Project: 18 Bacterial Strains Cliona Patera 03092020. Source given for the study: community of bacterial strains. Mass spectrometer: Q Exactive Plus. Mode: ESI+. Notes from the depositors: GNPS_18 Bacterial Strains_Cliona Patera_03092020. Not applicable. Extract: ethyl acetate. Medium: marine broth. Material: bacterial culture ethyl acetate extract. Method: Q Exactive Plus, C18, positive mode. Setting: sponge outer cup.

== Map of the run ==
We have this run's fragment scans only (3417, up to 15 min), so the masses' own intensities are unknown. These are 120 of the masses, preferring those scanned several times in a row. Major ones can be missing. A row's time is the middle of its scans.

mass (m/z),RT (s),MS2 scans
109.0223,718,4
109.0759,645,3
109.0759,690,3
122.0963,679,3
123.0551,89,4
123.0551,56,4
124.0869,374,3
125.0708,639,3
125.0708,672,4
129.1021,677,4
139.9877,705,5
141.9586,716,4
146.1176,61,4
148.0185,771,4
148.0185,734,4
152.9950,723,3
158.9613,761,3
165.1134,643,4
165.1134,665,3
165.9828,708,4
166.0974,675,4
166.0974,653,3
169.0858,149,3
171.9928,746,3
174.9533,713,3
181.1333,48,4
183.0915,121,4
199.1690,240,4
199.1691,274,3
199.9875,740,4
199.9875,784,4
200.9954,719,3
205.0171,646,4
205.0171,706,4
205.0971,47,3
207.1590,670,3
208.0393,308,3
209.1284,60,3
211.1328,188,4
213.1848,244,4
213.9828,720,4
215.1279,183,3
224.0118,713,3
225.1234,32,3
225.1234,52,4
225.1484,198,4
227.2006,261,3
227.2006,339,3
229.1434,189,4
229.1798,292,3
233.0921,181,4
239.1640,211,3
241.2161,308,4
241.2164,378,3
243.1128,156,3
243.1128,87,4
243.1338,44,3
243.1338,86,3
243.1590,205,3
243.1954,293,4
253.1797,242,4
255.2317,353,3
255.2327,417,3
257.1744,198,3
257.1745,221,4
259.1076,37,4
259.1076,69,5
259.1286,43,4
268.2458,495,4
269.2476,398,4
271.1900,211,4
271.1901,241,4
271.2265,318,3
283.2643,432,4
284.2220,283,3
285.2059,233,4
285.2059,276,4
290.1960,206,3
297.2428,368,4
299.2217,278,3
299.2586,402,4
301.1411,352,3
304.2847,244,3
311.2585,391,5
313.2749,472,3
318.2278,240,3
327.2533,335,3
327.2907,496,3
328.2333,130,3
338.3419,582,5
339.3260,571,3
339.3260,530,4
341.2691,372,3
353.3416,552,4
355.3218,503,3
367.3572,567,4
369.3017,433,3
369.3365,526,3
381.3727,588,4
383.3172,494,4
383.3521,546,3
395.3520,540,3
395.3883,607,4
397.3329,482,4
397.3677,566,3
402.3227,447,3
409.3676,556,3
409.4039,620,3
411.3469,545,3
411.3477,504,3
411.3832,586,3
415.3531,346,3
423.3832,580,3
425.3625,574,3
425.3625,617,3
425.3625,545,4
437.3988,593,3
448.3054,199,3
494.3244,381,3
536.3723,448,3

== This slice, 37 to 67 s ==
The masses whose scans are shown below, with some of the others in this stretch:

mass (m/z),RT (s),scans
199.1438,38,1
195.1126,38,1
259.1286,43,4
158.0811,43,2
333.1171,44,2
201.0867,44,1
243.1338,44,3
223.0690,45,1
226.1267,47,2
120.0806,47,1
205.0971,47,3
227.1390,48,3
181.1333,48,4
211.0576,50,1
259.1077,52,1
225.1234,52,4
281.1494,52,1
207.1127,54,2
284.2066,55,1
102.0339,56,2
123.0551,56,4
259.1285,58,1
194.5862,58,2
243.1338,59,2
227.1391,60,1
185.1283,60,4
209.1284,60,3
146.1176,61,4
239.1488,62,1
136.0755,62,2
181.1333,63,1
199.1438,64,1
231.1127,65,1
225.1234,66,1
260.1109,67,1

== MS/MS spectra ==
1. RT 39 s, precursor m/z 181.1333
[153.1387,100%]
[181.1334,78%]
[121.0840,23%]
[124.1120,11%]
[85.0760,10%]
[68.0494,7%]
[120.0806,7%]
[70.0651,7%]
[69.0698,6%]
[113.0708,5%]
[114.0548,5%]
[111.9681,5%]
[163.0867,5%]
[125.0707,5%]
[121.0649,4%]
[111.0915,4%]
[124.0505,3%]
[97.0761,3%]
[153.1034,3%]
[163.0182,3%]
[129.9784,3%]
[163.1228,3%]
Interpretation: Tentative composition C10H17N2O+. Confidence 0.59.
Peak formulas, by exact mass: 181.1334 C10H17N2O+ precursor; 153.1387 C9H17N2+ loss of CO; 125.0707 C6H9N2O+ loss of C4H8; 124.1120 C8H14N+ loss of C2H3NO; 121.0649 C8H9O+ loss of C2H8N2; 120.0806 C8H10N+ loss of C2H7NO; 113.0708 C5H9N2O+ loss of C5H8; 85.0760 C4H9N2+ loss of C6H8O; 70.0651 C4H8N+; 69.0698 C5H9+; 68.0494 C4H6N+

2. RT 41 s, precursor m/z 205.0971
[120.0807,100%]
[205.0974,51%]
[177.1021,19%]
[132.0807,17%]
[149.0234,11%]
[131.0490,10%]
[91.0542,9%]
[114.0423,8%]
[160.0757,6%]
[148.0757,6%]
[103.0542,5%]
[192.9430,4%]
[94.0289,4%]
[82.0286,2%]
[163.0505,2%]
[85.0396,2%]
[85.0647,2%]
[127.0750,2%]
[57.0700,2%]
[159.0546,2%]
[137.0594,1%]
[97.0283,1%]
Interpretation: [M+H]+ of C11H12N2O2; a weak lead is O=C1CNC(=O)C(Cc2ccccc2)N1 or something close to it. Confidence 0.57. Likely class: Carboxylic acids and derivatives.
Peak formulas, by exact mass: 205.0974 C11H13N2O2+ precursor; 177.1021 C10H13N2O+ loss of CO; 160.0757 C10H10NO+ loss of CH3NO; 148.0757 C9H10NO+ loss of C2H3NO; 132.0807 C9H10N+ loss of C2H3NO2; 131.0490 C9H7O+ loss of C2H6N2O; 120.0807 C8H10N+ loss of C3H3NO2; 103.0542 C8H7+; 94.0289 C5H4NO+; 91.0542 C7H7+

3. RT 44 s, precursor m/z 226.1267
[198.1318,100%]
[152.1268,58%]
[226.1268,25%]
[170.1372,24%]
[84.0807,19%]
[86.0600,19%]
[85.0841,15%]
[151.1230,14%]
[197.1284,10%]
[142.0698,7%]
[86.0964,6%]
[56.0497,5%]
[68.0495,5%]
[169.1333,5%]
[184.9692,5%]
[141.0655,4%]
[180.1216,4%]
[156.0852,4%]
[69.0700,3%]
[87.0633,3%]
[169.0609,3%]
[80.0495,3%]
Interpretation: The ion is C11H17N2O3+. The selected precursor is its M+1 isotope peak.

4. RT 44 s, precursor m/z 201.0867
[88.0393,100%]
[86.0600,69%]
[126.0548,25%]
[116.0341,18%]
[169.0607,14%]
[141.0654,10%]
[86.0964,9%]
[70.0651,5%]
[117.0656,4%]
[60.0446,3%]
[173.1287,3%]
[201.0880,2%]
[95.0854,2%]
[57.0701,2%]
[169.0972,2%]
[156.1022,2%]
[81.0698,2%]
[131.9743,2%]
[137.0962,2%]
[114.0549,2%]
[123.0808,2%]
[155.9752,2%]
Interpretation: The ion is C8H13N2O4+. Confidence 0.99. Likely class: Carboxylic acids and derivatives.
Peak formulas, by exact mass: 201.0880 C8H13N2O4+ precursor; 169.0607 C7H9N2O3+ loss of CH4O; 141.0654 C6H9N2O2+ loss of C2H4O2; 126.0548 C6H8NO2+ loss of C2H5NO2; 117.0656 C4H9N2O2+ loss of C4H4O2; 116.0341 C4H6NO3+ loss of C4H7NO; 88.0393 C3H6NO2+; 86.0964 C5H12N+; 86.0600 C4H8NO+; 70.0651 C4H8N+

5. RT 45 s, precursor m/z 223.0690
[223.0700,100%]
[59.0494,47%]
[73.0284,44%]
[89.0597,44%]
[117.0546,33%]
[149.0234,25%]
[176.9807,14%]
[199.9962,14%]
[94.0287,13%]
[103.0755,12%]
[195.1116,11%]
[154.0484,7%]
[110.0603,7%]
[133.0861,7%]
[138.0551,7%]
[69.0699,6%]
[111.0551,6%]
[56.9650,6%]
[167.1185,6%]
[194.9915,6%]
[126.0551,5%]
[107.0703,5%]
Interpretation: The ion is C8H12N2NaO4+. Another ion of the same compound would help confirm this. Confidence 0.95.
Peak formulas, by exact mass: 223.0700 C8H12N2NaO4+ precursor; 154.0484 C5H9NNaO3+ loss of C3H3NO; 149.0234 C8H5O3+; 138.0551 C7H8NO2+ loss of CH4NNaO2; 126.0551 C6H8NO2+ loss of C2H4NNaO2; 117.0546 C5H9O3+; 111.0551 C5H7N2O+; 110.0603 C6H8NO+; 107.0703 C4H11O3+; 103.0755 C5H11O2+; 94.0287 C5H4NO+; 89.0597 C4H9O2+; 73.0284 C3H5O2+; 69.0699 C5H9+; 59.0494 C3H7O+

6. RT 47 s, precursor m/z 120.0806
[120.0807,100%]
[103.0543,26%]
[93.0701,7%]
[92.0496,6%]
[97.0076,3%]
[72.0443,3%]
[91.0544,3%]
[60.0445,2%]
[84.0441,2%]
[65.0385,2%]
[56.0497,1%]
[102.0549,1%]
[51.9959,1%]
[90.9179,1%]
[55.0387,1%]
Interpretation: The ion is C8H10N+. Confidence 1.00. Likely class: Organonitrogen compounds.
Peak formulas, by exact mass: 120.0807 C8H10N+ precursor; 103.0543 C8H7+ loss of NH3; 93.0701 C7H9+ loss of HCN; 92.0496 C6H6N+ loss of C2H4; 91.0544 C7H7+ loss of CH3N; 65.0385 C5H5+ loss of C3H5N; 56.0497 C3H6N+ loss of C5H4

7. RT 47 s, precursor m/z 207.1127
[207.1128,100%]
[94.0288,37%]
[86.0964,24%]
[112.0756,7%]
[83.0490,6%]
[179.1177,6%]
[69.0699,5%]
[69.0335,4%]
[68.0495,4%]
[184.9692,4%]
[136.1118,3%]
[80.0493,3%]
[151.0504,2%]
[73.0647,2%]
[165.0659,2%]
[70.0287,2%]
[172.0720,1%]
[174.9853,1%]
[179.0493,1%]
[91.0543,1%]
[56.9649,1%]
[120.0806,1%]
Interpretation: Likely formula C11H14N2O2 ([M+H]+, ion C11H15N2O2+). Confidence 0.76. Likely class: Carboxylic acids and derivatives.
Peak formulas, by exact mass: 207.1128 C11H15N2O2+ precursor; 179.1177 C10H15N2O+ loss of CO; 165.0659 C8H9N2O2+ loss of C3H6; 151.0504 C7H7N2O2+ loss of C4H8; 136.1118 C9H14N+ loss of C2HNO2; 112.0756 C6H10NO+ loss of C5H5NO; 94.0288 C5H4NO+; 86.0964 C5H12N+; 83.0490 C5H7O+; 80.0493 C5H6N+; 73.0647 C4H9O+; 70.0287 C3H4NO+; 69.0699 C5H9+; 69.0335 C4H5O+; 68.0495 C4H6N+
Candidates for C11H14N2O2 [M+H]+, with the chance of each: 0.43 CC(C)CC1NC(=O)c2cccn2C1=O; 0.07 CCC(C)C1NC(=O)c2cccn2C1=O (in silico); 0.50 none of these

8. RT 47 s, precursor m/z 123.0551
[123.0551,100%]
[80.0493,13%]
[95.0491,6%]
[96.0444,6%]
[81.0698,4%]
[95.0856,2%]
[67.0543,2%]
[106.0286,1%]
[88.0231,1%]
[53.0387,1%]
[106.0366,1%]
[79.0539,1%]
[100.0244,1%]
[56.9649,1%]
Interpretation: [M+H]+ of C6H6N2O, probably Nicotinamide, NC(=O)c1cccnc1. Confidence 0.82. Likely class: Pyridines and derivatives.
Peak formulas, by exact mass: 123.0551 C6H7N2O+ precursor; 106.0286 C6H4NO+ loss of NH3; 96.0444 C5H6NO+ loss of HCN; 80.0493 C5H6N+ loss of HNCO; 67.0543 C5H7+ loss of CN2O; 53.0387 C4H5+ loss of C2H2N2O
Candidates for C6H6N2O [M+H]+, with the chance of each: 0.82 Nicotinamide, NC(=O)c1cccnc1; 0.18 none of these

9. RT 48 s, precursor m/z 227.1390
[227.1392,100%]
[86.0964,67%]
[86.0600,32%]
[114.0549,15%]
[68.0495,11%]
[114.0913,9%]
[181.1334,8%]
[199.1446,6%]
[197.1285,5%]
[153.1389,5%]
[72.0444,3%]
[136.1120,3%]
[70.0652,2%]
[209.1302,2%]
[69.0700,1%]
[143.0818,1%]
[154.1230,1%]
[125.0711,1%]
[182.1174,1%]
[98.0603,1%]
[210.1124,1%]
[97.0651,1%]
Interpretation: cyclo(L-Leu-L-4-Hyp), C11H18N2O3, [M+H]+, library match (level 2). SMILES CC(C)CC1NC(=O)C2CC(O)CN2C1=O A positional isomer or stereoisomer could give the same spectrum. Compound class: Carboxylic acids and derivatives.
Peak formulas, by exact mass: 227.1392 C11H19N2O3+ precursor; 199.1446 C10H19N2O2+ loss of CO; 181.1334 C10H17N2O+ loss of CH2O2; 153.1389 C9H17N2+ loss of C2H2O3; 143.0818 C6H11N2O2+ loss of C5H8O; 136.1120 C9H14N+ loss of C2H5NO3; 114.0913 C6H12NO+; 114.0549 C5H8NO2+; 86.0964 C5H12N+; 86.0600 C4H8NO+; 68.0495 C4H6N+

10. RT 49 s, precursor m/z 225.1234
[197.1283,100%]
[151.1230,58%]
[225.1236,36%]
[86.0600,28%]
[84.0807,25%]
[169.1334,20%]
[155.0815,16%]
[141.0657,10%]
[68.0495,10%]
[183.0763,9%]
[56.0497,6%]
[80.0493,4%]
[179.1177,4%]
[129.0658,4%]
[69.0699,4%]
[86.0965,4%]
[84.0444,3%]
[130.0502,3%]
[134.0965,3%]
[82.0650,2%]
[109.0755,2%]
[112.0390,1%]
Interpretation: The ion is C11H17N2O3+. Confidence 1.00. Likely class: Carboxylic acids and derivatives.
Peak formulas, by exact mass: 225.1236 C11H17N2O3+ precursor; 197.1283 C10H17N2O2+ loss of CO; 183.0763 C8H11N2O3+ loss of C3H6; 179.1177 C10H15N2O+ loss of CH2O2; 169.1334 C9H17N2O+ loss of C2O2; 155.0815 C7H11N2O2+ loss of C4H6O; 151.1230 C9H15N2+ loss of C2H2O3; 141.0657 C6H9N2O2+ loss of C5H8O; 86.0600 C4H8NO+; 84.0807 C5H10N+; 80.0493 C5H6N+; 68.0495 C4H6N+; 56.0497 C3H6N+

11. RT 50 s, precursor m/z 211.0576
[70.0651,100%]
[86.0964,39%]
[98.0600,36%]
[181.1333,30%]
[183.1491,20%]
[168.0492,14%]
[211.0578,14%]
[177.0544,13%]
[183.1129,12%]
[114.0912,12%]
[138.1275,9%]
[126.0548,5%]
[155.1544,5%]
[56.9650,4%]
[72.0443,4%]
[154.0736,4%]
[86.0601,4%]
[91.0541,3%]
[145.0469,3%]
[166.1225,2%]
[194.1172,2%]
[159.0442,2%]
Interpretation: Ranked ion formulas (unconfirmed): C6H15N2O2S2+, score 0.08.

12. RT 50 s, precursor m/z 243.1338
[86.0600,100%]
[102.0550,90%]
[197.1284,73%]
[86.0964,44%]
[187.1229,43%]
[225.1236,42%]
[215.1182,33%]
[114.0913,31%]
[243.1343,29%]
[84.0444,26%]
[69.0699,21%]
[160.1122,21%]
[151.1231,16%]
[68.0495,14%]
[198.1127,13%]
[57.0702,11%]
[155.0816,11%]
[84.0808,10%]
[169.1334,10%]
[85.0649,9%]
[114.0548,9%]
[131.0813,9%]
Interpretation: Likely formula C11H18N2O4 ([M+H]+, ion C11H19N2O4+). Confidence 0.80. Likely class: Carboxylic acids and derivatives.
Peak formulas, by exact mass: 243.1343 C11H19N2O4+ precursor; 225.1236 C11H17N2O3+ loss of H2O; 198.1127 C10H16NO3+ loss of CH3NO; 197.1284 C10H17N2O2+ loss of CH2O2; 169.1334 C9H17N2O+ loss of C2H2O3; 155.0816 C7H11N2O2+ loss of C4H8O2; 151.1231 C9H15N2+ loss of C2H4O4; 131.0813 C5H11N2O2+; 114.0913 C6H12NO+; 114.0548 C5H8NO2+; 102.0550 C4H8NO2+; 86.0964 C5H12N+; 86.0600 C4H8NO+; 85.0649 C5H9O+; 84.0808 C5H10N+; 84.0444 C4H6NO+; 69.0699 C5H9+; 68.0495 C4H6N+; 57.0702 C4H9+

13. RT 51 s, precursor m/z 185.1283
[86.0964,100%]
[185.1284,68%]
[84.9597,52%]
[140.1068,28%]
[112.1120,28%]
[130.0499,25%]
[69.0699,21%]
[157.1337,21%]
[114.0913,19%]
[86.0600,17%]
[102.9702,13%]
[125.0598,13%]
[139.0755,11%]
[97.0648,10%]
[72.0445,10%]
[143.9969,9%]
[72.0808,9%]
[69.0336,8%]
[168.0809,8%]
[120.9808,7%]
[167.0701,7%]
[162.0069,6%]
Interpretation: The ion is C9H17N2O2+. Confidence 0.94. Likely class: Carboxylic acids and derivatives.
Peak formulas, by exact mass: 185.1284 C9H17N2O2+ precursor; 157.1337 C8H17N2O+ loss of CO; 140.1068 C8H14NO+ loss of CH3NO; 139.0755 C8H11O2+ loss of CH6N2; 125.0598 C7H9O2+ loss of C2H8N2; 114.0913 C6H12NO+ loss of C3H5NO; 112.1120 C7H14N+ loss of C2H3NO2; 97.0648 C6H9O+ loss of C3H8N2O; 86.0964 C5H12N+ loss of C4H5NO2; 86.0600 C4H8NO+ loss of C5H9NO; 72.0808 C4H10N+; 72.0445 C3H6NO+; 69.0699 C5H9+; 69.0336 C4H5O+

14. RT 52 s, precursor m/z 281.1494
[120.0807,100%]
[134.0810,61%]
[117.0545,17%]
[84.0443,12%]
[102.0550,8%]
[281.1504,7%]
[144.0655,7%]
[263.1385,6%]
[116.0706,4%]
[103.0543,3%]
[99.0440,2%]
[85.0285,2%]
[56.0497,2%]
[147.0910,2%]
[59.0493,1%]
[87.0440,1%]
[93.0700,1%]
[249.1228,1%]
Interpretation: Likely formula C14H20N2O4 ([M+H]+, ion C14H21N2O4+). Confidence 0.96. Likely class: Carboxylic acids and derivatives.
Peak formulas, by exact mass: 281.1504 C14H21N2O4+ precursor; 263.1385 C14H19N2O3+ loss of H2O; 144.0655 C6H10NO3+; 134.0810 C5H12NO3+; 120.0807 C8H10N+; 117.0545 C5H9O3+; 102.0550 C4H8NO2+; 84.0443 C4H6NO+
Candidates for C14H20N2O4 [M+H]+, with the chance of each: 0.21 COC(=O)C(NC(=O)C(N)Cc1ccccc1)C(C)O (in silico); 0.79 none of these

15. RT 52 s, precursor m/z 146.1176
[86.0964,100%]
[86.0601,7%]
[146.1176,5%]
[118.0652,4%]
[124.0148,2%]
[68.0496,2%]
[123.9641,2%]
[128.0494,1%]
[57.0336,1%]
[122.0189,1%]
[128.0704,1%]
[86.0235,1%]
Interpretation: The ion is C7H16NO2+. Confidence 1.00. Likely class: Carboxylic acids and derivatives.
Peak formulas, by exact mass: 146.1176 C7H16NO2+ precursor; 86.0964 C5H12N+ loss of C2H4O2; 86.0601 C4H8NO+ loss of C3H8O

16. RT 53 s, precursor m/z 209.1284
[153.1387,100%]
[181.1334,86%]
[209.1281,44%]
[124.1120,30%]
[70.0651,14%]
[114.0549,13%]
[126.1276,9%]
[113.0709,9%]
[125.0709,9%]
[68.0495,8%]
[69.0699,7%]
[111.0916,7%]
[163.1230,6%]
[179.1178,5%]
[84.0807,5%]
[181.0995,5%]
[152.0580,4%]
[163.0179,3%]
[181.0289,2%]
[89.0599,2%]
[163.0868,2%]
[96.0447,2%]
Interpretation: The ion is C11H17N2O2+. Confidence 0.94.
Peak formulas, by exact mass: 209.1281 C11H17N2O2+ precursor; 181.1334 C10H17N2O+ loss of CO; 179.1178 C10H15N2O+ loss of CH2O; 163.1230 C10H15N2+ loss of CH2O2; 153.1387 C9H17N2+ loss of C2O2; 126.1276 C8H16N+ loss of C3HNO2; 125.0709 C6H9N2O+ loss of C5H8O; 124.1120 C8H14N+ loss of C3H3NO2; 114.0549 C5H8NO2+ loss of C6H9N; 113.0709 C5H9N2O+ loss of C6H8O; 111.0916 C6H11N2+ loss of C5H6O2; 84.0807 C5H10N+; 70.0651 C4H8N+; 69.0699 C5H9+; 68.0495 C4H6N+

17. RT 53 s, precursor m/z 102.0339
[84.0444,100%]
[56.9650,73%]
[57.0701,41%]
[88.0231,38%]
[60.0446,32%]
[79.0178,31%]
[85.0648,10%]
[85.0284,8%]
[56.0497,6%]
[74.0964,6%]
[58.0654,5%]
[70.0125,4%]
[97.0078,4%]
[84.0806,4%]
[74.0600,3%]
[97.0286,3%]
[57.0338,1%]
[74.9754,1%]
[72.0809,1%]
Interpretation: No confident match or formula.

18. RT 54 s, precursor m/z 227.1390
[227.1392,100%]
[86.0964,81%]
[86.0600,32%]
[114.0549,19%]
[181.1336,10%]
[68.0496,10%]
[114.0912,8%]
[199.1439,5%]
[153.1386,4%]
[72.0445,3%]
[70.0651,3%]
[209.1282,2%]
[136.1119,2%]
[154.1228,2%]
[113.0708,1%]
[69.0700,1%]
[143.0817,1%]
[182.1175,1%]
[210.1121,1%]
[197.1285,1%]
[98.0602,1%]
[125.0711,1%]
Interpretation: C11H18N2O3, seen as [M+H]+. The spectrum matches cyclo(L-Leu-L-4-Hyp), CC(C)CC1NC(=O)C2CC(O)CN2C1=O (MSI level 2). Regioisomers cannot be ruled out by MS2. Compound class: Carboxylic acids and derivatives.
Peak formulas, by exact mass: 227.1392 C11H19N2O3+ precursor; 199.1439 C10H19N2O2+ loss of CO; 181.1336 C10H17N2O+ loss of CH2O2; 153.1386 C9H17N2+ loss of C2H2O3; 143.0817 C6H11N2O2+ loss of C5H8O; 136.1119 C9H14N+ loss of C2H5NO3; 114.0912 C6H12NO+; 114.0549 C5H8NO2+; 86.0964 C5H12N+; 86.0600 C4H8NO+; 68.0496 C4H6N+

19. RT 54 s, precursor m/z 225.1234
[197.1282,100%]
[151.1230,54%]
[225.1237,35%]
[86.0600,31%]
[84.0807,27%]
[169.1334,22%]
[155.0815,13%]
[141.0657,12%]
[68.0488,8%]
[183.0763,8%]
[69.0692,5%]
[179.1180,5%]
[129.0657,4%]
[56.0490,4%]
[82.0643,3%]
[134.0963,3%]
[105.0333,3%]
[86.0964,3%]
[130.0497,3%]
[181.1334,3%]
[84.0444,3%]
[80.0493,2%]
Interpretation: The ion is C11H17N2O3+. Confidence 1.00. Likely class: Carboxylic acids and derivatives.
Peak formulas, by exact mass: 225.1237 C11H17N2O3+ precursor; 197.1282 C10H17N2O2+ loss of CO; 183.0763 C8H11N2O3+ loss of C3H6; 179.1180 C10H15N2O+ loss of CH2O2; 169.1334 C9H17N2O+ loss of C2O2; 155.0815 C7H11N2O2+ loss of C4H6O; 151.1230 C9H15N2+ loss of C2H2O3; 141.0657 C6H9N2O2+ loss of C5H8O; 129.0657 C5H9N2O2+ loss of C6H8O; 86.0600 C4H8NO+; 84.0807 C5H10N+; 69.0692 C5H9+; 68.0488 C4H6N+; 56.0490 C3H6N+

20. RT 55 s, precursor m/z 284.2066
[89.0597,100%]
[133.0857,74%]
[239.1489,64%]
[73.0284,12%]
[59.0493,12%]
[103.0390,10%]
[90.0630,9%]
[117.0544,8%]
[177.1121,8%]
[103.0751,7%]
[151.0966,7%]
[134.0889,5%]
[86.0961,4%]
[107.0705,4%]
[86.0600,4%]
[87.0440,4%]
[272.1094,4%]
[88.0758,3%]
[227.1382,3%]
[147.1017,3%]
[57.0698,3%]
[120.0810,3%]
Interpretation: Likely formula C12H26O6 ([M+NH4]+, ion C12H30NO6+). Confidence 0.91. Likely class: Organooxygen compounds.
Peak formulas, by exact mass: 239.1489 C10H23O6+ loss of C2H7N; 151.0966 C6H15O4+; 133.0857 C6H13O3+; 117.0544 C5H9O3+; 103.0751 C5H11O2+; 103.0390 C4H7O3+; 89.0597 C4H9O2+; 73.0284 C3H5O2+; 59.0493 C3H7O+
Candidates for C12H26O6 [M+NH4]+, with the chance of each: 0.33 3,6,9,12,15-Pentaoxaheptadecan-1-ol, CCOCCOCCOCCOCCOCCO; 0.67 none of these

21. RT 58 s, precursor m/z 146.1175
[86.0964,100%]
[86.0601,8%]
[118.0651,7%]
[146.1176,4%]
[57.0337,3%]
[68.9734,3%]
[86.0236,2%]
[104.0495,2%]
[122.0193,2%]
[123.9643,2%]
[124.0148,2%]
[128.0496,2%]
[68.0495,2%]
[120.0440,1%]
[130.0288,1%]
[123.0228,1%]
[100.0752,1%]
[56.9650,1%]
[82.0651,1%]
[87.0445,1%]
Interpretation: The ion is C7H16NO2+. Confidence 1.00. Likely class: Carboxylic acids and derivatives.
Peak formulas, by exact mass: 146.1176 C7H16NO2+ precursor; 86.0964 C5H12N+ loss of C2H4O2; 86.0601 C4H8NO+ loss of C3H8O

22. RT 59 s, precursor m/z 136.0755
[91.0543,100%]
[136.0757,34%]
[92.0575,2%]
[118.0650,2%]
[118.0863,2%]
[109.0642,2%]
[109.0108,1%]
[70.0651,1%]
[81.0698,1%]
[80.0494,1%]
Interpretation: The ion is C8H10NO+. Confidence 1.00. Likely class: Benzene and substituted derivatives.
Peak formulas, by exact mass: 136.0757 C8H10NO+ precursor; 91.0543 C7H7+ loss of CH3NO

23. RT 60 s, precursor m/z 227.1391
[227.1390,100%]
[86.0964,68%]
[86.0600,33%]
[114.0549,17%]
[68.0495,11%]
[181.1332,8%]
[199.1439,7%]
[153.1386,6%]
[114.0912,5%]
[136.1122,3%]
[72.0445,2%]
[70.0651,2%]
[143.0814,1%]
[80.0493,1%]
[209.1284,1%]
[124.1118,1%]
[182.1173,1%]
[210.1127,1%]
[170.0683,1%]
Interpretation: Level 2: cyclo(L-Leu-L-4-Hyp) | C11H18N2O3 | [M+H]+ | CC(C)CC1NC(=O)C2CC(O)CN2C1=O Stereochemistry is not determined. Belongs to Organic acids and derivatives / Carboxylic acids and derivatives.
Peak formulas, by exact mass: 227.1390 C11H19N2O3+ precursor; 199.1439 C10H19N2O2+ loss of CO; 181.1332 C10H17N2O+ loss of CH2O2; 153.1386 C9H17N2+ loss of C2H2O3; 143.0814 C6H11N2O2+ loss of C5H8O; 136.1122 C9H14N+ loss of C2H5NO3; 114.0912 C6H12NO+; 114.0549 C5H8NO2+; 86.0964 C5H12N+; 86.0600 C4H8NO+; 68.0495 C4H6N+

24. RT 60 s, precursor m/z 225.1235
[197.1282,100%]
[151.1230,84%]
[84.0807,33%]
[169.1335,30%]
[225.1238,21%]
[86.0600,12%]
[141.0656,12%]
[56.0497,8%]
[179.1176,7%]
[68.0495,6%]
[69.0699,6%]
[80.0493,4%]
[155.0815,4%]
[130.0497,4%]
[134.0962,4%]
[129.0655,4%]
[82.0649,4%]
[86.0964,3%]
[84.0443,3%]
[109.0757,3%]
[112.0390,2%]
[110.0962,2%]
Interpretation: The ion is C11H17N2O3+. Confidence 1.00. Likely class: Carboxylic acids and derivatives.
Peak formulas, by exact mass: 225.1238 C11H17N2O3+ precursor; 197.1282 C10H17N2O2+ loss of CO; 179.1176 C10H15N2O+ loss of CH2O2; 169.1335 C9H17N2O+ loss of C2O2; 155.0815 C7H11N2O2+ loss of C4H6O; 151.1230 C9H15N2+ loss of C2H2O3; 141.0656 C6H9N2O2+ loss of C5H8O; 86.0600 C4H8NO+; 84.0807 C5H10N+; 80.0493 C5H6N+; 69.0699 C5H9+; 68.0495 C4H6N+; 56.0497 C3H6N+

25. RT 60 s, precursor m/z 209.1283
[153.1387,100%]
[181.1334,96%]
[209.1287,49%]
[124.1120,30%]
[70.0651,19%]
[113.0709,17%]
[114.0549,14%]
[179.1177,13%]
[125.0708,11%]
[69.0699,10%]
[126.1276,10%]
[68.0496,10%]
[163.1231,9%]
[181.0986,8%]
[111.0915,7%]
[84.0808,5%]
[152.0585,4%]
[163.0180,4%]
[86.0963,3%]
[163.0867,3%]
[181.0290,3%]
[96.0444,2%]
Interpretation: The ion is C11H17N2O2+. Confidence 0.94.
Peak formulas, by exact mass: 209.1287 C11H17N2O2+ precursor; 181.1334 C10H17N2O+ loss of CO; 179.1177 C10H15N2O+ loss of CH2O; 163.1231 C10H15N2+ loss of CH2O2; 153.1387 C9H17N2+ loss of C2O2; 126.1276 C8H16N+ loss of C3HNO2; 125.0708 C6H9N2O+ loss of C5H8O; 124.1120 C8H14N+ loss of C3H3NO2; 114.0549 C5H8NO2+ loss of C6H9N; 113.0709 C5H9N2O+ loss of C6H8O; 111.0915 C6H11N2+ loss of C5H6O2; 84.0808 C5H10N+; 70.0651 C4H8N+; 69.0699 C5H9+; 68.0496 C4H6N+

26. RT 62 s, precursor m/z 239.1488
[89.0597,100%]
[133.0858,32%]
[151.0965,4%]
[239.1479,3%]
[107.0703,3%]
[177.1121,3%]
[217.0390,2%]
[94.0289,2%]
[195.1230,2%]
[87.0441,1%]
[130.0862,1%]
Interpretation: The ion is C10H23O6+. Confidence 1.00. Likely class: Organooxygen compounds. May be an in-source fragment.
Peak formulas, by exact mass: 239.1479 C10H23O6+ precursor; 133.0858 C6H13O3+; 89.0597 C4H9O2+

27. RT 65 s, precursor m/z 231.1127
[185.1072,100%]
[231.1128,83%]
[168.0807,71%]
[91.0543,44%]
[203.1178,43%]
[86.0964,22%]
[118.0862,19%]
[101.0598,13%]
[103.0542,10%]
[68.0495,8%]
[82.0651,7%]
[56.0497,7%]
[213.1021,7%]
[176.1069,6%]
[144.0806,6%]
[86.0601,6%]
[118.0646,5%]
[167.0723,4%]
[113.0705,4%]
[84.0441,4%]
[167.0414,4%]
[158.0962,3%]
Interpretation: The ion is C13H15N2O2+. Confidence 0.99.
Peak formulas, by exact mass: 231.1128 C13H15N2O2+ precursor; 213.1021 C13H13N2O+ loss of H2O; 203.1178 C12H15N2O+ loss of CO; 185.1072 C12H13N2+ loss of CH2O2; 176.1069 C11H14NO+ loss of C2HNO; 168.0807 C12H10N+ loss of CH5NO2; 144.0806 C10H10N+ loss of C3H5NO2; 118.0646 C8H8N+; 103.0542 C8H7+; 101.0598 C5H9O2+; 91.0543 C7H7+; 86.0601 C4H8NO+; 82.0651 C5H8N+; 68.0495 C4H6N+; 56.0497 C3H6N+

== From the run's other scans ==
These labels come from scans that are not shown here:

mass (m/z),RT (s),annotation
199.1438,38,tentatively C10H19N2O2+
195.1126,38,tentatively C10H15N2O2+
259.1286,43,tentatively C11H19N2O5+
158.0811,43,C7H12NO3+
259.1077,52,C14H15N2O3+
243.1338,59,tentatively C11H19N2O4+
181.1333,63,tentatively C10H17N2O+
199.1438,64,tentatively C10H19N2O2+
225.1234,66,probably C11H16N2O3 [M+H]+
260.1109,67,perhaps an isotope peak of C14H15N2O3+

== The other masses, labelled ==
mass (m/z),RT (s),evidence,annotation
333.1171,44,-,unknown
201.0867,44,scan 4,C8H13N2O4+
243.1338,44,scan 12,probably C11H18N2O4 [M+H]+
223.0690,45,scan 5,probably C8H12N2NaO4+
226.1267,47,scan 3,perhaps an isotope peak of C11H17N2O3+
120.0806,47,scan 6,C8H10N+
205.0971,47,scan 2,"tentatively O=C1CNC(=O)C(Cc2ccccc2)N1 or an isomer, C11H12N2O2 [M+H]+"
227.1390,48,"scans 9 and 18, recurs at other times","putatively cyclo(L-Leu-L-4-Hyp) or an isomer, C11H18N2O3 [M+H]+ (perhaps background, or a peak's tail)"
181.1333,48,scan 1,tentatively C10H17N2O+
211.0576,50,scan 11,unknown
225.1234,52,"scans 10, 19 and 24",C11H17N2O3+
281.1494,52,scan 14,probably C14H20N2O4 [M+H]+
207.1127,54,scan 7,probably C11H14N2O2 [M+H]+
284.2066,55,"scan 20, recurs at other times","probably C12H26O6 [M+NH4]+ (perhaps background, or a peak's tail)"
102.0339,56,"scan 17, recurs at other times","unknown (perhaps background, or a peak's tail)"
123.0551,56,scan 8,"likely Nicotinamide, C6H6N2O [M+H]+"
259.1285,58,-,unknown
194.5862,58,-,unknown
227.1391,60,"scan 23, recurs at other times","putatively cyclo(L-Leu-L-4-Hyp) or an isomer, C11H18N2O3 [M+H]+ (perhaps background, or a peak's tail)"
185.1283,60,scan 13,C9H17N2O2+
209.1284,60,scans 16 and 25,C11H17N2O2+
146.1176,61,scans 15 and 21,C7H16NO2+
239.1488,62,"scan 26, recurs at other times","C10H23O6+ (perhaps background, or a peak's tail)"
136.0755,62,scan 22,C8H10NO+
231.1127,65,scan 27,C13H15N2O2+